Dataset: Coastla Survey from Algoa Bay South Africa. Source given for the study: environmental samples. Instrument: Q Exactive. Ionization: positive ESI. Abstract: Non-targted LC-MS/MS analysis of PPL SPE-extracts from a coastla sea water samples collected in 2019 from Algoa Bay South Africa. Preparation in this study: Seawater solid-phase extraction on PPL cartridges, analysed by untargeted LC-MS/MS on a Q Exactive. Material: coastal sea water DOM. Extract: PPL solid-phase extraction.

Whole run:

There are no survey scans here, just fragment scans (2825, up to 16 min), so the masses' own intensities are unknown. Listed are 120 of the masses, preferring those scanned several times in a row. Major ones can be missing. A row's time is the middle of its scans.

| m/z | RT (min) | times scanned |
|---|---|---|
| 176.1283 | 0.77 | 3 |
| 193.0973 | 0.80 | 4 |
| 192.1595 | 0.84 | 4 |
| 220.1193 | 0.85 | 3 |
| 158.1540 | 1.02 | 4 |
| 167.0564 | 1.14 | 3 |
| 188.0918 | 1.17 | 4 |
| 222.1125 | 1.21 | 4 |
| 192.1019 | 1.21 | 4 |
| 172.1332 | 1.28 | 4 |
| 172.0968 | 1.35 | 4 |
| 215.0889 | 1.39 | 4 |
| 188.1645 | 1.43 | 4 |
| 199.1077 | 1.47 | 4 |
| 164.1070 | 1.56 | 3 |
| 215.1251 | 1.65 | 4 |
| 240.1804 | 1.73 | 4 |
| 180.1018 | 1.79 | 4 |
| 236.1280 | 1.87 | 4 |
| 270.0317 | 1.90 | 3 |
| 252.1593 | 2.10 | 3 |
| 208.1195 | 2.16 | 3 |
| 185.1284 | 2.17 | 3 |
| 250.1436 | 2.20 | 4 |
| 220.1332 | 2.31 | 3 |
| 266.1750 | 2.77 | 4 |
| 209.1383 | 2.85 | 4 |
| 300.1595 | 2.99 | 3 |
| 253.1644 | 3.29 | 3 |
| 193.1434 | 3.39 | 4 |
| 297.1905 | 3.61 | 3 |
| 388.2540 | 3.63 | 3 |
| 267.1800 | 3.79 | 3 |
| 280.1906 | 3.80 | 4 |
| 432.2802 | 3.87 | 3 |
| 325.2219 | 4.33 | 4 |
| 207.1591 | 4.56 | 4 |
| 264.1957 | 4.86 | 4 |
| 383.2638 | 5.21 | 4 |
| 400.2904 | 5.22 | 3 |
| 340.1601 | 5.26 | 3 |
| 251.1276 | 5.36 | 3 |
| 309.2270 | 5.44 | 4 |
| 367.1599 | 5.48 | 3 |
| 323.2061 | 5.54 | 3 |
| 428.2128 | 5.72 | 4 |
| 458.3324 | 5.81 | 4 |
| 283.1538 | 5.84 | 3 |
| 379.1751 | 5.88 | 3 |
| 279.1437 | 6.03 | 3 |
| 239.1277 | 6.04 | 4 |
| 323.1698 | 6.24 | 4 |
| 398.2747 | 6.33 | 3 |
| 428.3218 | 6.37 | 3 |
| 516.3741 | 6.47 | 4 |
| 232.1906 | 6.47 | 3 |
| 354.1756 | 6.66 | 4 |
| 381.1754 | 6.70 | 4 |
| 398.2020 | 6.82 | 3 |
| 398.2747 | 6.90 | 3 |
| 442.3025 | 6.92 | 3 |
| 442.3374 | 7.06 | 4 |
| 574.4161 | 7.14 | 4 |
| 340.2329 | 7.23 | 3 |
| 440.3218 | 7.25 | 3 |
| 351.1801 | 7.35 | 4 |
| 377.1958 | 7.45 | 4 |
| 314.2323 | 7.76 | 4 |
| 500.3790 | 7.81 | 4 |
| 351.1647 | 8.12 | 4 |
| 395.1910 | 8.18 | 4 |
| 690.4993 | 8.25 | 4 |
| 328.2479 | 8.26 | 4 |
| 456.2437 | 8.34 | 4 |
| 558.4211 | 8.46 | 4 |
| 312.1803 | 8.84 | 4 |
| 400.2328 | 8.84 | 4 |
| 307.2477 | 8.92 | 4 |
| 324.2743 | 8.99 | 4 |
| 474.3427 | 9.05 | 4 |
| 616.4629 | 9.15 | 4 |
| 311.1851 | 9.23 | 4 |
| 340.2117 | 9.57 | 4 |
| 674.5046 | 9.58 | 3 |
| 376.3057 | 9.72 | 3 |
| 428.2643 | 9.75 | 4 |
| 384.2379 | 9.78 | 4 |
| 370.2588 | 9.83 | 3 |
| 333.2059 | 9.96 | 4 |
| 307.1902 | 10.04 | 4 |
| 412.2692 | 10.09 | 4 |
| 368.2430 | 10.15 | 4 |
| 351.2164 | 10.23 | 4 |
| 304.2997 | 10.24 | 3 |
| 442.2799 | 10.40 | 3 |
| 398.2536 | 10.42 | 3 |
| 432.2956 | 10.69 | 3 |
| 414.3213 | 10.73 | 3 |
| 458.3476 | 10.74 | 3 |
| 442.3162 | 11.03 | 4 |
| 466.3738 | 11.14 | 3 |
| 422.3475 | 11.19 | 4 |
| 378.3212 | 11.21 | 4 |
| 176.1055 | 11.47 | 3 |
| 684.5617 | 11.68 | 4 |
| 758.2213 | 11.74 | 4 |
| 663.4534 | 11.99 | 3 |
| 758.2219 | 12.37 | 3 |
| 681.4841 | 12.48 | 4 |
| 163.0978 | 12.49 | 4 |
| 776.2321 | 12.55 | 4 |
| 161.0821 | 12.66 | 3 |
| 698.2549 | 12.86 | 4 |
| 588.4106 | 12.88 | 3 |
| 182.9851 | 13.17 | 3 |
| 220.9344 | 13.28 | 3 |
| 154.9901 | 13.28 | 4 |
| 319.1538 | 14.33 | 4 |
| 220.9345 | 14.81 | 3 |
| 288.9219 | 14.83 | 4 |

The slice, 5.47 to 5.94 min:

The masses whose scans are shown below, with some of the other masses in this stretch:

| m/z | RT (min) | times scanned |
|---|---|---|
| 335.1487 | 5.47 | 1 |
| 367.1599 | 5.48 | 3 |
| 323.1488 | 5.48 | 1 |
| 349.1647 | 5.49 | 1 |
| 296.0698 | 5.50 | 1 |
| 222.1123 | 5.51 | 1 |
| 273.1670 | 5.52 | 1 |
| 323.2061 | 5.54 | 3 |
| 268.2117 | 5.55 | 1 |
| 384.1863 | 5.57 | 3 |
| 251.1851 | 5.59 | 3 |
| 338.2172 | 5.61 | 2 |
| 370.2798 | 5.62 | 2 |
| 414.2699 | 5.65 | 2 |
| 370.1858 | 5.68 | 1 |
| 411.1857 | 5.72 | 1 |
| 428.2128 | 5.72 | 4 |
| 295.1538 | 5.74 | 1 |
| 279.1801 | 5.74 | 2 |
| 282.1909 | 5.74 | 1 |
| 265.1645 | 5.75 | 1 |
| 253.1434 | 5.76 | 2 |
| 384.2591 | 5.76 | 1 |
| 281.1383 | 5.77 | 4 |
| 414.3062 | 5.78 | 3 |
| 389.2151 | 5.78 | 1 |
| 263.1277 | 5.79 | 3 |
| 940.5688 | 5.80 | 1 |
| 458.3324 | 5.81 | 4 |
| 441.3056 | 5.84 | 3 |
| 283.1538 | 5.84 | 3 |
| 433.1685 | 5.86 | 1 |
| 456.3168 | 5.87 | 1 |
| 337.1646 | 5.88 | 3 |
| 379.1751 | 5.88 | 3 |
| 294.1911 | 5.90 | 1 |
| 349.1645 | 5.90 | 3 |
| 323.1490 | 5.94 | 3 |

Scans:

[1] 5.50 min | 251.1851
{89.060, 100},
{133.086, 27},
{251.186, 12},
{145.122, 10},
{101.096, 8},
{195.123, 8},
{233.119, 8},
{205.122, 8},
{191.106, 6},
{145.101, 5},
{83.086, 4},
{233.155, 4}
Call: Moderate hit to Tetraethyleneglycol monobutyl ether, CCCCOCCOCCOCCOCCO; C12H26O5 as [M+H]+. The formula is firmer than the structure.
Peaks: 251.186 = precursor; 195.123 = C8H19O5+ (loss of C4H8); 145.122 = C8H17O2+; 101.096 = C6H13O+; 89.060 = C4H9O2+; 83.086 = C6H11+

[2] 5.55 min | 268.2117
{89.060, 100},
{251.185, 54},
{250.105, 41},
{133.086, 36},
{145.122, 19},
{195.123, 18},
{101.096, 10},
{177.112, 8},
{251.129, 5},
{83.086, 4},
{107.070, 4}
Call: Appears at about the same time as scan 1, and the two masses fit one molecule, C12H26O5, as [M+H]+ there and [M+NH4]+ here. [M+NH4]+ of C12H26O5, probably Tetraethyleneglycol monobutyl ether, CCCCOCCOCCOCCOCCO. (p = 0.90).
Possible structures for C12H26O5 [M+NH4]+ (probability): Tetraethyleneglycol monobutyl ether, CCCCOCCOCCOCCOCCO, p=90%; none of these, p=10%
Peaks: 251.185 = C12H27O5+ (loss of NH3); 195.123 = C8H19O5+ (loss of C4H11N); 145.122 = C8H17O2+; 107.070 = C4H11O3+; 101.096 = C6H13O+; 89.060 = C4H9O2+; 83.086 = C6H11+

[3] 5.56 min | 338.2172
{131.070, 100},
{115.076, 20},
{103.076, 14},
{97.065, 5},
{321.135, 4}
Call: Likely formula C15H28O7 ([M+NH4]+, ion C15H32NO7+). (p = 0.93).
Peaks: 131.070 = C6H11O3+; 115.076 = C6H11O2+; 103.076 = C5H11O2+; 97.065 = C6H9O+

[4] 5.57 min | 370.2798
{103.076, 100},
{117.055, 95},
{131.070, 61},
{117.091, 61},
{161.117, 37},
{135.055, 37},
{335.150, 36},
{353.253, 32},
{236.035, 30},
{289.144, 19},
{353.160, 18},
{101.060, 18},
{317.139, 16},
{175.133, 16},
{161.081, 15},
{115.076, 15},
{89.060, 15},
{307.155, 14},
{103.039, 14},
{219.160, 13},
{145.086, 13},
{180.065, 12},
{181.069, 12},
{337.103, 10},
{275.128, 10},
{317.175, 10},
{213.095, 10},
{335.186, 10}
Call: Likely formula C17H36O7 ([M+NH4]+, ion C17H40NO7+). (p = 0.95).
Peaks: 353.253 = C17H37O7+ (loss of NH3); 175.133 = C9H19O3+; 161.117 = C8H17O3+; 161.081 = C7H13O4+; 145.086 = C7H13O3+; 131.070 = C6H11O3+; 117.091 = C6H13O2+; 117.055 = C5H9O3+; 115.076 = C6H11O2+; 103.076 = C5H11O2+; 103.039 = C4H7O3+; 101.060 = C5H9O2+; 89.060 = C4H9O2+

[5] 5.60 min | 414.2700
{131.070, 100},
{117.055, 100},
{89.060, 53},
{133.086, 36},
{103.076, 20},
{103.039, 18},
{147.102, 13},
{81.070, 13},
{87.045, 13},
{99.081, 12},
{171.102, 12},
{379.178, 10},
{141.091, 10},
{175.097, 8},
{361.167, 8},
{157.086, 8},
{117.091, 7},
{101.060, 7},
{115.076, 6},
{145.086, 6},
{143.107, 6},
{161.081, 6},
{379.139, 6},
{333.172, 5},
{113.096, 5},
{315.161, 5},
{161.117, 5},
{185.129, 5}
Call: Likely formula C18H36O9 ([M+NH4]+, ion C18H40NO9+). (p = 0.93).
Possible structures for C18H36O9 [M+NH4]+ (probability): COC(=O)COCCOCCOCCOCCOCCOCCOC(C)C, p=19%; CCOCCOCCOCCOCCOCCOCCOCCC(=O)OC, p=8%; none of these, p=73%
Peaks: 175.097 = C8H15O4+; 171.102 = C9H15O3+; 161.117 = C8H17O3+; 161.081 = C7H13O4+; 157.086 = C8H13O3+; 147.102 = C7H15O3+; 145.086 = C7H13O3+; 143.107 = C8H15O2+; 141.091 = C8H13O2+; 131.070 = C6H11O3+; 117.091 = C6H13O2+; 117.055 = C5H9O3+; 115.076 = C6H11O2+; 113.096 = C7H13O+; 103.076 = C5H11O2+; 103.039 = C4H7O3+; 101.060 = C5H9O2+; 99.081 = C6H11O+; 89.060 = C4H9O2+; 87.045 = C4H7O2+; 81.070 = C6H9+

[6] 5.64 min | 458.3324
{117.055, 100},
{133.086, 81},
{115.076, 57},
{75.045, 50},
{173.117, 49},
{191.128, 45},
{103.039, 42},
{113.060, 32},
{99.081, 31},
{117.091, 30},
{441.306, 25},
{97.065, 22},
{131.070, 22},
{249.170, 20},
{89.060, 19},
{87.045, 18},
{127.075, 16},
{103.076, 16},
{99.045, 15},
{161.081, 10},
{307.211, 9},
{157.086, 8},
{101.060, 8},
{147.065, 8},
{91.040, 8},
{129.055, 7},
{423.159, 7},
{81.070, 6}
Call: Likely formula C21H44O9 ([M+NH4]+, ion C21H48NO9+). (p = 0.95).
Peaks: 441.306 = C21H45O9+ (loss of NH3); 249.170 = C12H25O5+; 191.128 = C9H19O4+; 173.117 = C9H17O3+; 161.081 = C7H13O4+; 157.086 = C8H13O3+; 147.065 = C6H11O4+; 131.070 = C6H11O3+; 129.055 = C6H9O3+; 127.075 = C7H11O2+; 117.091 = C6H13O2+; 117.055 = C5H9O3+; 115.076 = C6H11O2+; 113.060 = C6H9O2+; 103.076 = C5H11O2+; 103.039 = C4H7O3+; 101.060 = C5H9O2+; 99.081 = C6H11O+; 99.045 = C5H7O2+; 97.065 = C6H9O+; 91.040 = C3H7O3+; 89.060 = C4H9O2+; 87.045 = C4H7O2+; 81.070 = C6H9+; 75.045 = C3H7O2+

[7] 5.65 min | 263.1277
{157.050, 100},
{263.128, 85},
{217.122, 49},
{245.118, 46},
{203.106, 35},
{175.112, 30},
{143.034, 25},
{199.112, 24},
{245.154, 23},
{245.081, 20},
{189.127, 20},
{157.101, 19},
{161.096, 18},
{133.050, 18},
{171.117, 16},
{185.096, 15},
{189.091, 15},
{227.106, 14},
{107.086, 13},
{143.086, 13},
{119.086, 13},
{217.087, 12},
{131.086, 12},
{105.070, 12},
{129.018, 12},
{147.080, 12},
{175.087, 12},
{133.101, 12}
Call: Ion formula C15H19O4+; adduct and structure open. (p = 1.00).
Peaks: 263.128 = precursor; 245.118 = C15H17O3+ (loss of H2O); 227.106 = C15H15O2+ (loss of 2 H2O); 217.122 = C14H17O2+ (loss of CH2O2); 203.106 = C13H15O2+ (loss of C2H4O2); 199.112 = C14H15O+ (loss of CH2O2 + H2O); 189.127 = C13H17O+ (loss of C2H2O3); 189.091 = C12H13O2+ (loss of C3H6O2); 185.096 = C13H13O+ (loss of C2H6O3); 175.112 = C12H15O+ (loss of C3H4O3); 171.117 = C13H15+ (loss of C2H4O4); 161.096 = C11H13O+; 157.101 = C12H13+; 157.050 = C7H9O4+; 147.080 = C10H11O+; 143.086 = C11H11+; 143.034 = C6H7O4+; 133.050 = C5H9O4+; 131.086 = C10H11+; 129.018 = C5H5O4+; 119.086 = C9H11+; 107.086 = C8H11+; 105.070 = C8H9+

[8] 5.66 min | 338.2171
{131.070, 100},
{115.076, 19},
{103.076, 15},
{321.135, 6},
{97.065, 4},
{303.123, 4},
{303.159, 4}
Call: Likely formula C15H28O7 ([M+NH4]+, ion C15H32NO7+). (p = 0.92).
Peaks: 131.070 = C6H11O3+; 115.076 = C6H11O2+; 103.076 = C5H11O2+; 97.065 = C6H9O+

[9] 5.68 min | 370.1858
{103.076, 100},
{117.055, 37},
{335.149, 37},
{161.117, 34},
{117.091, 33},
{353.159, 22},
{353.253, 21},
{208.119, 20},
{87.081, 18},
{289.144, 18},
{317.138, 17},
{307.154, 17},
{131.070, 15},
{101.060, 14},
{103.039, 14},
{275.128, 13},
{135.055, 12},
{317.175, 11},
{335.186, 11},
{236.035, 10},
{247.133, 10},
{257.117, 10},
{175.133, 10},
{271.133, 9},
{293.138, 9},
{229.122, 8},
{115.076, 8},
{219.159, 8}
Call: Likely formula C18H24O7 ([M+NH4]+, ion C18H28NO7+). (p = 0.96).
Peaks: 353.159 = C18H25O7+ (loss of NH3); 335.149 = C18H23O6+ (loss of H2O + NH3); 317.138 = C18H21O5+ (loss of 2 H2O + NH3); 307.154 = C17H23O5+ (loss of CH5NO2); 293.138 = C16H21O5+ (loss of C2H7NO2); 289.144 = C17H21O4+; 275.128 = C16H19O4+; 271.133 = C17H19O3+; 257.117 = C16H17O3+; 247.133 = C15H19O3+; 229.122 = C15H17O2+; 219.159 = C11H23O4+; 175.133 = C9H19O3+; 161.117 = C8H17O3+; 131.070 = C6H11O3+; 117.091 = C6H13O2+; 117.055 = C5H9O3+; 115.076 = C6H11O2+; 103.076 = C5H11O2+; 103.039 = C4H7O3+; 101.060 = C5H9O2+; 87.081 = C5H11O+

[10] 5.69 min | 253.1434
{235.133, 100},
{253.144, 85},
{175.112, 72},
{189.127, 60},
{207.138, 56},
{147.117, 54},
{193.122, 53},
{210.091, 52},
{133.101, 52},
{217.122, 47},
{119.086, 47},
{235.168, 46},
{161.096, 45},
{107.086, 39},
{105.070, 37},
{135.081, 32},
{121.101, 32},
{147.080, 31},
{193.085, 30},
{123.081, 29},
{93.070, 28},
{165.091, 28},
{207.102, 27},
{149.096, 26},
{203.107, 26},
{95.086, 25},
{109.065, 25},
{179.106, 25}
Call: Likely formula C14H20O4 ([M+H]+, ion C14H21O4+). (p = 0.84).
Peaks: 253.144 = precursor; 235.133 = C14H19O3+ (loss of H2O); 217.122 = C14H17O2+ (loss of 2 H2O); 207.138 = C13H19O2+ (loss of CH2O2); 207.102 = C12H15O3+ (loss of C2H6O); 203.107 = C13H15O2+; 193.122 = C12H17O2+ (loss of C2H4O2); 193.085 = C11H13O3+ (loss of C3H8O); 189.127 = C13H17O+ (loss of CH2O2 + H2O); 179.106 = C11H15O2+ (loss of C3H6O2); 175.112 = C12H15O+ (loss of C2H6O3); 165.091 = C10H13O2+ (loss of C4H8O2); 161.096 = C11H13O+ (loss of C3H8O3); 149.096 = C10H13O+; 147.117 = C11H15+; 147.080 = C10H11O+; 123.081 = C8H11O+; 119.086 = C9H11+; 109.065 = C7H9O+; 107.086 = C8H11+; 105.070 = C8H9+; 95.086 = C7H11+; 93.070 = C7H9+

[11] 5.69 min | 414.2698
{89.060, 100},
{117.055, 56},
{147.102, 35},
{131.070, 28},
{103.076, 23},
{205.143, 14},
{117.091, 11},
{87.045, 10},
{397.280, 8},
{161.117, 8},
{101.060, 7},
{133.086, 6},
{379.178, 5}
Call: Likely formula C18H36O9 ([M+NH4]+, ion C18H40NO9+). (p = 0.94).
Possible structures for C18H36O9 [M+NH4]+ (probability): COC(=O)COCCOCCOCCOCCOCCOCCOC(C)C, p=19%; CCOCCOCCOCCOCCOCCOCCOCCC(=O)OC, p=8%; none of these, p=73%
Peaks: 205.143 = C10H21O4+; 161.117 = C8H17O3+; 147.102 = C7H15O3+; 131.070 = C6H11O3+; 117.091 = C6H13O2+; 117.055 = C5H9O3+; 103.076 = C5H11O2+; 101.060 = C5H9O2+; 89.060 = C4H9O2+; 87.045 = C4H7O2+

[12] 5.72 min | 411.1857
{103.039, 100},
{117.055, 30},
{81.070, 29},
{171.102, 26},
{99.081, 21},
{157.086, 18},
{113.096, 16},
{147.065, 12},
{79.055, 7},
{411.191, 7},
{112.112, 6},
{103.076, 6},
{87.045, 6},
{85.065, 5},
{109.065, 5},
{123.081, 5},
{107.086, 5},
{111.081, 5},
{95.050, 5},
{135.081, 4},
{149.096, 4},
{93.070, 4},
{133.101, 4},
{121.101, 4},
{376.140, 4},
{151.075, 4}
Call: Ranked ion formulas (unconfirmed): C17H31O11+, score 0.84. If right, neutral C17H30O11, [M+H]+. If C17H31O11+: fragment formulas: 171.102 C9H15O3+, 157.086 C8H13O3+, 151.075 C9H11O2+, 149.096 C10H13O+, 147.065 C6H11O4+, 123.081 C8H11O+, 117.055 C5H9O3+, 113.096 C7H13O+, 111.081 C7H11O+, 109.065 C7H9O+, 107.086 C8H11+, 103.076 C5H11O2+, 103.039 C4H7O3+, 99.081 C6H11O+, 95.050 C6H7O+, 93.070 C7H9+, 87.045 C4H7O2+, 85.065 C5H9O+, 81.070 C6H9+, 79.055 C6H7+.

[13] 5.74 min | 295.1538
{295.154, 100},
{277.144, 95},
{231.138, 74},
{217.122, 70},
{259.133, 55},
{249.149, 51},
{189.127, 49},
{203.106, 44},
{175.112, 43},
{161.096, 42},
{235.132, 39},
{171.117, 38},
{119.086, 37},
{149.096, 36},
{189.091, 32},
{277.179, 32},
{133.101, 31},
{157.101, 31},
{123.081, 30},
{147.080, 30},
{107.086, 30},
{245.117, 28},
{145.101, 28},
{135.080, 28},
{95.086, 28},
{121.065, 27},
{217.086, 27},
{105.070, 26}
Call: Likely formula C16H22O5 ([M+H]+, ion C16H23O5+). (p = 0.96).
Peaks: 295.154 = precursor; 277.144 = C16H21O4+ (loss of H2O); 259.133 = C16H19O3+ (loss of 2 H2O); 249.149 = C15H21O3+ (loss of CH2O2); 245.117 = C15H17O3+; 231.138 = C15H19O2+ (loss of CH2O2 + H2O); 217.122 = C14H17O2+ (loss of C2H6O3); 217.086 = C13H13O3+; 203.106 = C13H15O2+ (loss of C3H8O3); 189.127 = C13H17O+; 189.091 = C12H13O2+; 175.112 = C12H15O+; 171.117 = C13H15+; 161.096 = C11H13O+; 157.101 = C12H13+; 149.096 = C10H13O+; 147.080 = C10H11O+; 145.101 = C11H13+; 123.081 = C8H11O+; 121.065 = C8H9O+; 119.086 = C9H11+; 107.086 = C8H11+; 105.070 = C8H9+; 95.086 = C7H11+

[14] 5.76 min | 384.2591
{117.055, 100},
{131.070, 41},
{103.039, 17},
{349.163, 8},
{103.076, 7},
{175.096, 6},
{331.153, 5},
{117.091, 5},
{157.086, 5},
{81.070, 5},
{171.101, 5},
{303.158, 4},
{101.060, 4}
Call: Likely formula C17H34O8 ([M+NH4]+, ion C17H38NO8+). (p = 0.95). Likely class: Carboxylic acids and derivatives.
Peaks: 175.096 = C8H15O4+; 171.101 = C9H15O3+; 157.086 = C8H13O3+; 131.070 = C6H11O3+; 117.091 = C6H13O2+; 117.055 = C5H9O3+; 103.076 = C5H11O2+; 103.039 = C4H7O3+; 101.060 = C5H9O2+; 81.070 = C6H9+

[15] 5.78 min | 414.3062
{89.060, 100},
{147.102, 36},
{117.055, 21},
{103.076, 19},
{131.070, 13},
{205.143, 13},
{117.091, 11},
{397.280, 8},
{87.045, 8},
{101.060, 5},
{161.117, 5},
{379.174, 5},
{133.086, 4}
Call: Likely formula C19H40O8 ([M+NH4]+, ion C19H44NO8+). (p = 0.90).
Peaks: 397.280 = C19H41O8+ (loss of NH3); 205.143 = C10H21O4+; 161.117 = C8H17O3+; 147.102 = C7H15O3+; 131.070 = C6H11O3+; 117.091 = C6H13O2+; 117.055 = C5H9O3+; 103.076 = C5H11O2+; 101.060 = C5H9O2+; 89.060 = C4H9O2+; 87.045 = C4H7O2+

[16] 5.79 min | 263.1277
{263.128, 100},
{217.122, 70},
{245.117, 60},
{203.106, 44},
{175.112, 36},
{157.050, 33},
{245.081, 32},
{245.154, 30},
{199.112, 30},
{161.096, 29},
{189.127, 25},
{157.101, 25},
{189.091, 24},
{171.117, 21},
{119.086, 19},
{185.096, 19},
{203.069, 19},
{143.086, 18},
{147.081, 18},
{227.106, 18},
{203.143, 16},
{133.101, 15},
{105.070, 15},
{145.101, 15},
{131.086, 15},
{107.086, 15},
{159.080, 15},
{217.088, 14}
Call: Ion formula C15H19O4+; adduct and structure open. (p = 1.00).
Peaks: 263.128 = precursor; 245.117 = C15H17O3+ (loss of H2O); 227.106 = C15H15O2+ (loss of 2 H2O); 217.122 = C14H17O2+ (loss of CH2O2); 203.106 = C13H15O2+ (loss of C2H4O2); 199.112 = C14H15O+ (loss of CH2O2 + H2O); 189.127 = C13H17O+ (loss of C2H2O3); 189.091 = C12H13O2+ (loss of C3H6O2); 185.096 = C13H13O+ (loss of C2H6O3); 175.112 = C12H15O+ (loss of C3H4O3); 171.117 = C13H15+ (loss of C2H4O4); 161.096 = C11H13O+; 159.080 = C11H11O+; 157.101 = C12H13+; 157.050 = C7H9O4+; 147.081 = C10H11O+; 145.101 = C11H13+; 143.086 = C11H11+; 131.086 = C10H11+; 119.086 = C9H11+; 107.086 = C8H11+; 105.070 = C8H9+

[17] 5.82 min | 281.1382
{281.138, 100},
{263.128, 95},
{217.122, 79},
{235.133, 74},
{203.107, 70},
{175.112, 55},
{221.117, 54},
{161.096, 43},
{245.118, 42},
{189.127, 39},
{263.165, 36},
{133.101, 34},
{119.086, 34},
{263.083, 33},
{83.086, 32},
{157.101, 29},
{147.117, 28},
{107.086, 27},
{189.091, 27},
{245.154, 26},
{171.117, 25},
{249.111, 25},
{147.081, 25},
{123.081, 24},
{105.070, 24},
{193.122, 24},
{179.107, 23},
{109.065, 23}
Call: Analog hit: artemisinin | CC1CCC2C(C)C(=O)OC3OC4(C)CCC1C32OO4 | [M+H-H2O]+ | delta +15.9949 | +O. Ion formula C15H21O5+. Treat the relationship as a lead only.
Peaks: 281.138 = precursor; 263.128 = C15H19O4+ (loss of H2O); 245.118 = C15H17O3+ (loss of 2 H2O); 235.133 = C14H19O3+ (loss of CH2O2); 221.117 = C13H17O3+ (loss of C2H4O2); 217.122 = C14H17O2+ (loss of CH2O2 + H2O); 203.107 = C13H15O2+ (loss of C2H6O3); 193.122 = C12H17O2+ (loss of C3H4O3); 189.127 = C13H17O+ (loss of C2H4O4); 189.091 = C12H13O2+ (loss of C3H8O3); 179.107 = C11H15O2+; 175.112 = C12H15O+; 161.096 = C11H13O+; 147.081 = C10H11O+; 123.081 = C8H11O+; 119.086 = C9H11+; 109.065 = C7H9O+; 107.086 = C8H11+; 105.070 = C8H9+

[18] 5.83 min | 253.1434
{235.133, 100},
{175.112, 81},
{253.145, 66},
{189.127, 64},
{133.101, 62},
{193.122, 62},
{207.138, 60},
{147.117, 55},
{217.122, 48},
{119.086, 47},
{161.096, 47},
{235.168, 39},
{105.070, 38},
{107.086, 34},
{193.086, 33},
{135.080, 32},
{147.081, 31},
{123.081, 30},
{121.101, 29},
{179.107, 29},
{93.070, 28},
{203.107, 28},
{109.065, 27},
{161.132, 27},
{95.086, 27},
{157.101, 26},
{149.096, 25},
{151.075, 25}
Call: Level 3: related to the [M+H-H2O]+ ion of artemisinin, CC1CCC2C(C)C(=O)OC3OC4(C)CCC1C32OO4, with -C (-12.0000 Da). That gives C14H21O4+. The formula is firmer than the structure.
Peaks: 253.145 = precursor; 235.133 = C14H19O3+ (loss of H2O); 217.122 = C14H17O2+ (loss of 2 H2O); 207.138 = C13H19O2+ (loss of CH2O2); 193.122 = C12H17O2+ (loss of C2H4O2); 189.127 = C13H17O+ (loss of CH2O2 + H2O); 179.107 = C11H15O2+ (loss of C3H6O2); 175.112 = C12H15O+ (loss of C2H6O3); 161.132 = C12H17+ (loss of C2H4O4); 161.096 = C11H13O+ (loss of C3H8O3); 151.075 = C9H11O2+; 149.096 = C10H13O+; 147.117 = C11H15+; 147.081 = C10H11O+; 123.081 = C8H11O+; 119.086 = C9H11+; 109.065 = C7H9O+; 107.086 = C8H11+; 105.070 = C8H9+; 95.086 = C7H11+; 93.070 = C7H9+

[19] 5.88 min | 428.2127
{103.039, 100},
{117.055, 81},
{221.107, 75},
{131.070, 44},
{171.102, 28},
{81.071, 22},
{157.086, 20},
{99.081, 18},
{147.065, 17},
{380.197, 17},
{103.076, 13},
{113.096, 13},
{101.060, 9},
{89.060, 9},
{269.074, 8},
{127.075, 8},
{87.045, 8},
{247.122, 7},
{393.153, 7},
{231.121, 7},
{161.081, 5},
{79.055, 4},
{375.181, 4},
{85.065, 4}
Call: Low-mass fragments fit 171.102 C9H15O3+, 161.081 C7H13O4+, 157.086 C8H13O3+, 147.065 C6H11O4+, 131.070 C6H11O3+, 127.075 C7H11O2+, 117.055 C5H9O3+, 113.096 C7H13O+, 103.076 C5H11O2+, 103.039 C4H7O3+, 101.060 C5H9O2+, 99.081 C6H11O+.

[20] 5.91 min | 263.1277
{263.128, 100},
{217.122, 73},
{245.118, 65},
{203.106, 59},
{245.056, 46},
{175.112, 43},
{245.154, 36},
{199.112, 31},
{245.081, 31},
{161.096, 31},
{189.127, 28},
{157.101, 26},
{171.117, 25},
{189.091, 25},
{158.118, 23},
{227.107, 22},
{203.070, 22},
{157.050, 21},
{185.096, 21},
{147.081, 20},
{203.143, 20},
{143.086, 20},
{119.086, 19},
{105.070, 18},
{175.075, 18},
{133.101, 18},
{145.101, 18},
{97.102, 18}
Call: Ion formula C15H19O4+; adduct and structure open. (p = 1.00).
Peaks: 263.128 = precursor; 245.118 = C15H17O3+ (loss of H2O); 227.107 = C15H15O2+ (loss of 2 H2O); 217.122 = C14H17O2+ (loss of CH2O2); 203.106 = C13H15O2+ (loss of C2H4O2); 203.070 = C12H11O3+ (loss of C3H8O); 199.112 = C14H15O+ (loss of CH2O2 + H2O); 189.127 = C13H17O+ (loss of C2H2O3); 189.091 = C12H13O2+ (loss of C3H6O2); 185.096 = C13H13O+ (loss of C2H6O3); 175.112 = C12H15O+ (loss of C3H4O3); 175.075 = C11H11O2+ (loss of C4H8O2); 171.117 = C13H15+ (loss of C2H4O4); 161.096 = C11H13O+; 157.101 = C12H13+; 157.050 = C7H9O4+; 147.081 = C10H11O+; 145.101 = C11H13+; 143.086 = C11H11+; 119.086 = C9H11+; 105.070 = C8H9+; 97.102 = C7H13+

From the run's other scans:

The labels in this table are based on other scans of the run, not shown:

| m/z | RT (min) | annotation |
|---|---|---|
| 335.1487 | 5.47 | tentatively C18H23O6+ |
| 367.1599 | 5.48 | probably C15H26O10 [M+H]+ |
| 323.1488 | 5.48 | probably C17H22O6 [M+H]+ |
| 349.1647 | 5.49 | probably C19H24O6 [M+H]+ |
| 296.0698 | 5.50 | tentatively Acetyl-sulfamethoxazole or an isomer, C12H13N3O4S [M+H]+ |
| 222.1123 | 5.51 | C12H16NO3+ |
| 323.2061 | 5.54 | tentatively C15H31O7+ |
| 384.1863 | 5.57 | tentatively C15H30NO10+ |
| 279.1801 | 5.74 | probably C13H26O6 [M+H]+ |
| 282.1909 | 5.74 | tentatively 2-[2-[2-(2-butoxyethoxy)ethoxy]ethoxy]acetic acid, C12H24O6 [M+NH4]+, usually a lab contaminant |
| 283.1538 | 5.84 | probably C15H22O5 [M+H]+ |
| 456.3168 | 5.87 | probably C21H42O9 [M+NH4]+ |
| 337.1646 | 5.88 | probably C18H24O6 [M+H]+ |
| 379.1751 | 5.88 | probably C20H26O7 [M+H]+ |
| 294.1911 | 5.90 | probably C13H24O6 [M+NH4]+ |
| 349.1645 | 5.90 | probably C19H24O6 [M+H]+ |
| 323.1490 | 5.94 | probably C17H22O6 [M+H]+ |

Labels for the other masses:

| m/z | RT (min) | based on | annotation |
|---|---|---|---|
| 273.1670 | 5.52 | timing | probably [M+Na]+ of the molecule that gives 268.2117 (likely Tetraethyleneglycol monobutyl ether), usually a lab contaminant |
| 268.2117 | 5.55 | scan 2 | likely Tetraethyleneglycol monobutyl ether, C12H26O5 [M+NH4]+, usually a lab contaminant |
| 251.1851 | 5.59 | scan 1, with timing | probably [M+H]+ of the molecule that gives 268.2117 (likely Tetraethyleneglycol monobutyl ether), usually a lab contaminant |
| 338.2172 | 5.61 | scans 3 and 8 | probably C15H28O7 [M+NH4]+ |
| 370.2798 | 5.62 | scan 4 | probably C17H36O7 [M+NH4]+ |
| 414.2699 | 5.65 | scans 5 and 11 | probably C18H36O9 [M+NH4]+ |
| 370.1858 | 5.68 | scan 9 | probably C18H24O7 [M+NH4]+ |
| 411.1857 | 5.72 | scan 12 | not assigned |
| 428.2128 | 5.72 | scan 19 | not assigned |
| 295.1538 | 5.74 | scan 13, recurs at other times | probably C16H22O5 [M+H]+ (perhaps background, or a peak's tail) |
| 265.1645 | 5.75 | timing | probably [M+H]+ of the molecule that gives 282.1909 (C12H24O6), usually a lab contaminant |
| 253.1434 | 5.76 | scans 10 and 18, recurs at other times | probably C14H20O4 [M+H]+ (perhaps background, or a peak's tail) |
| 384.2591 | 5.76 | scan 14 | probably C17H34O8 [M+NH4]+, in a PEG-type series, so probably a contaminant |
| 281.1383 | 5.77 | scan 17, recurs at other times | C15H21O5+ (perhaps background, or a peak's tail) |
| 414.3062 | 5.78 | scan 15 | probably C19H40O8 [M+NH4]+ |
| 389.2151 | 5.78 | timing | probably [M+Na]+ of the molecule that gives 384.2591 (C17H34O8), in a PEG-type series, so probably a contaminant |
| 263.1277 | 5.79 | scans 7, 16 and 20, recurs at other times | C15H19O4+ (perhaps background, or a peak's tail) |
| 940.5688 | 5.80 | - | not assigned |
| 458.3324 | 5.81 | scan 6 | probably C21H44O9 [M+NH4]+ |
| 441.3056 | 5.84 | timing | probably [M+H]+ of the molecule that gives 458.3324 (C21H44O9) |
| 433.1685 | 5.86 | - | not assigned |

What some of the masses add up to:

- At 5.55 min, 3 masses probably come from one molecule, likely Tetraethyleneglycol monobutyl ether (C12H26O5), usually a lab contaminant: 268.2117 [M+NH4]+, 251.1851 [M+H]+ and 273.1670 [M+Na]+.
- At 5.74 min, 2 masses probably come from one molecule, tentatively 2-[2-[2-(2-butoxyethoxy)ethoxy]ethoxy]acetic acid (C12H24O6), usually a lab contaminant: 282.1909 [M+NH4]+ and 265.1645 [M+H]+.
- At 5.76 min, 2 masses probably come from one molecule, C17H34O8, in a PEG-type series, so probably a contaminant: 384.2591 [M+NH4]+ and 389.2151 [M+Na]+.
- At 5.81 min, 2 masses probably come from one molecule, C21H44O9: 458.3324 [M+NH4]+ and 441.3056 [M+H]+.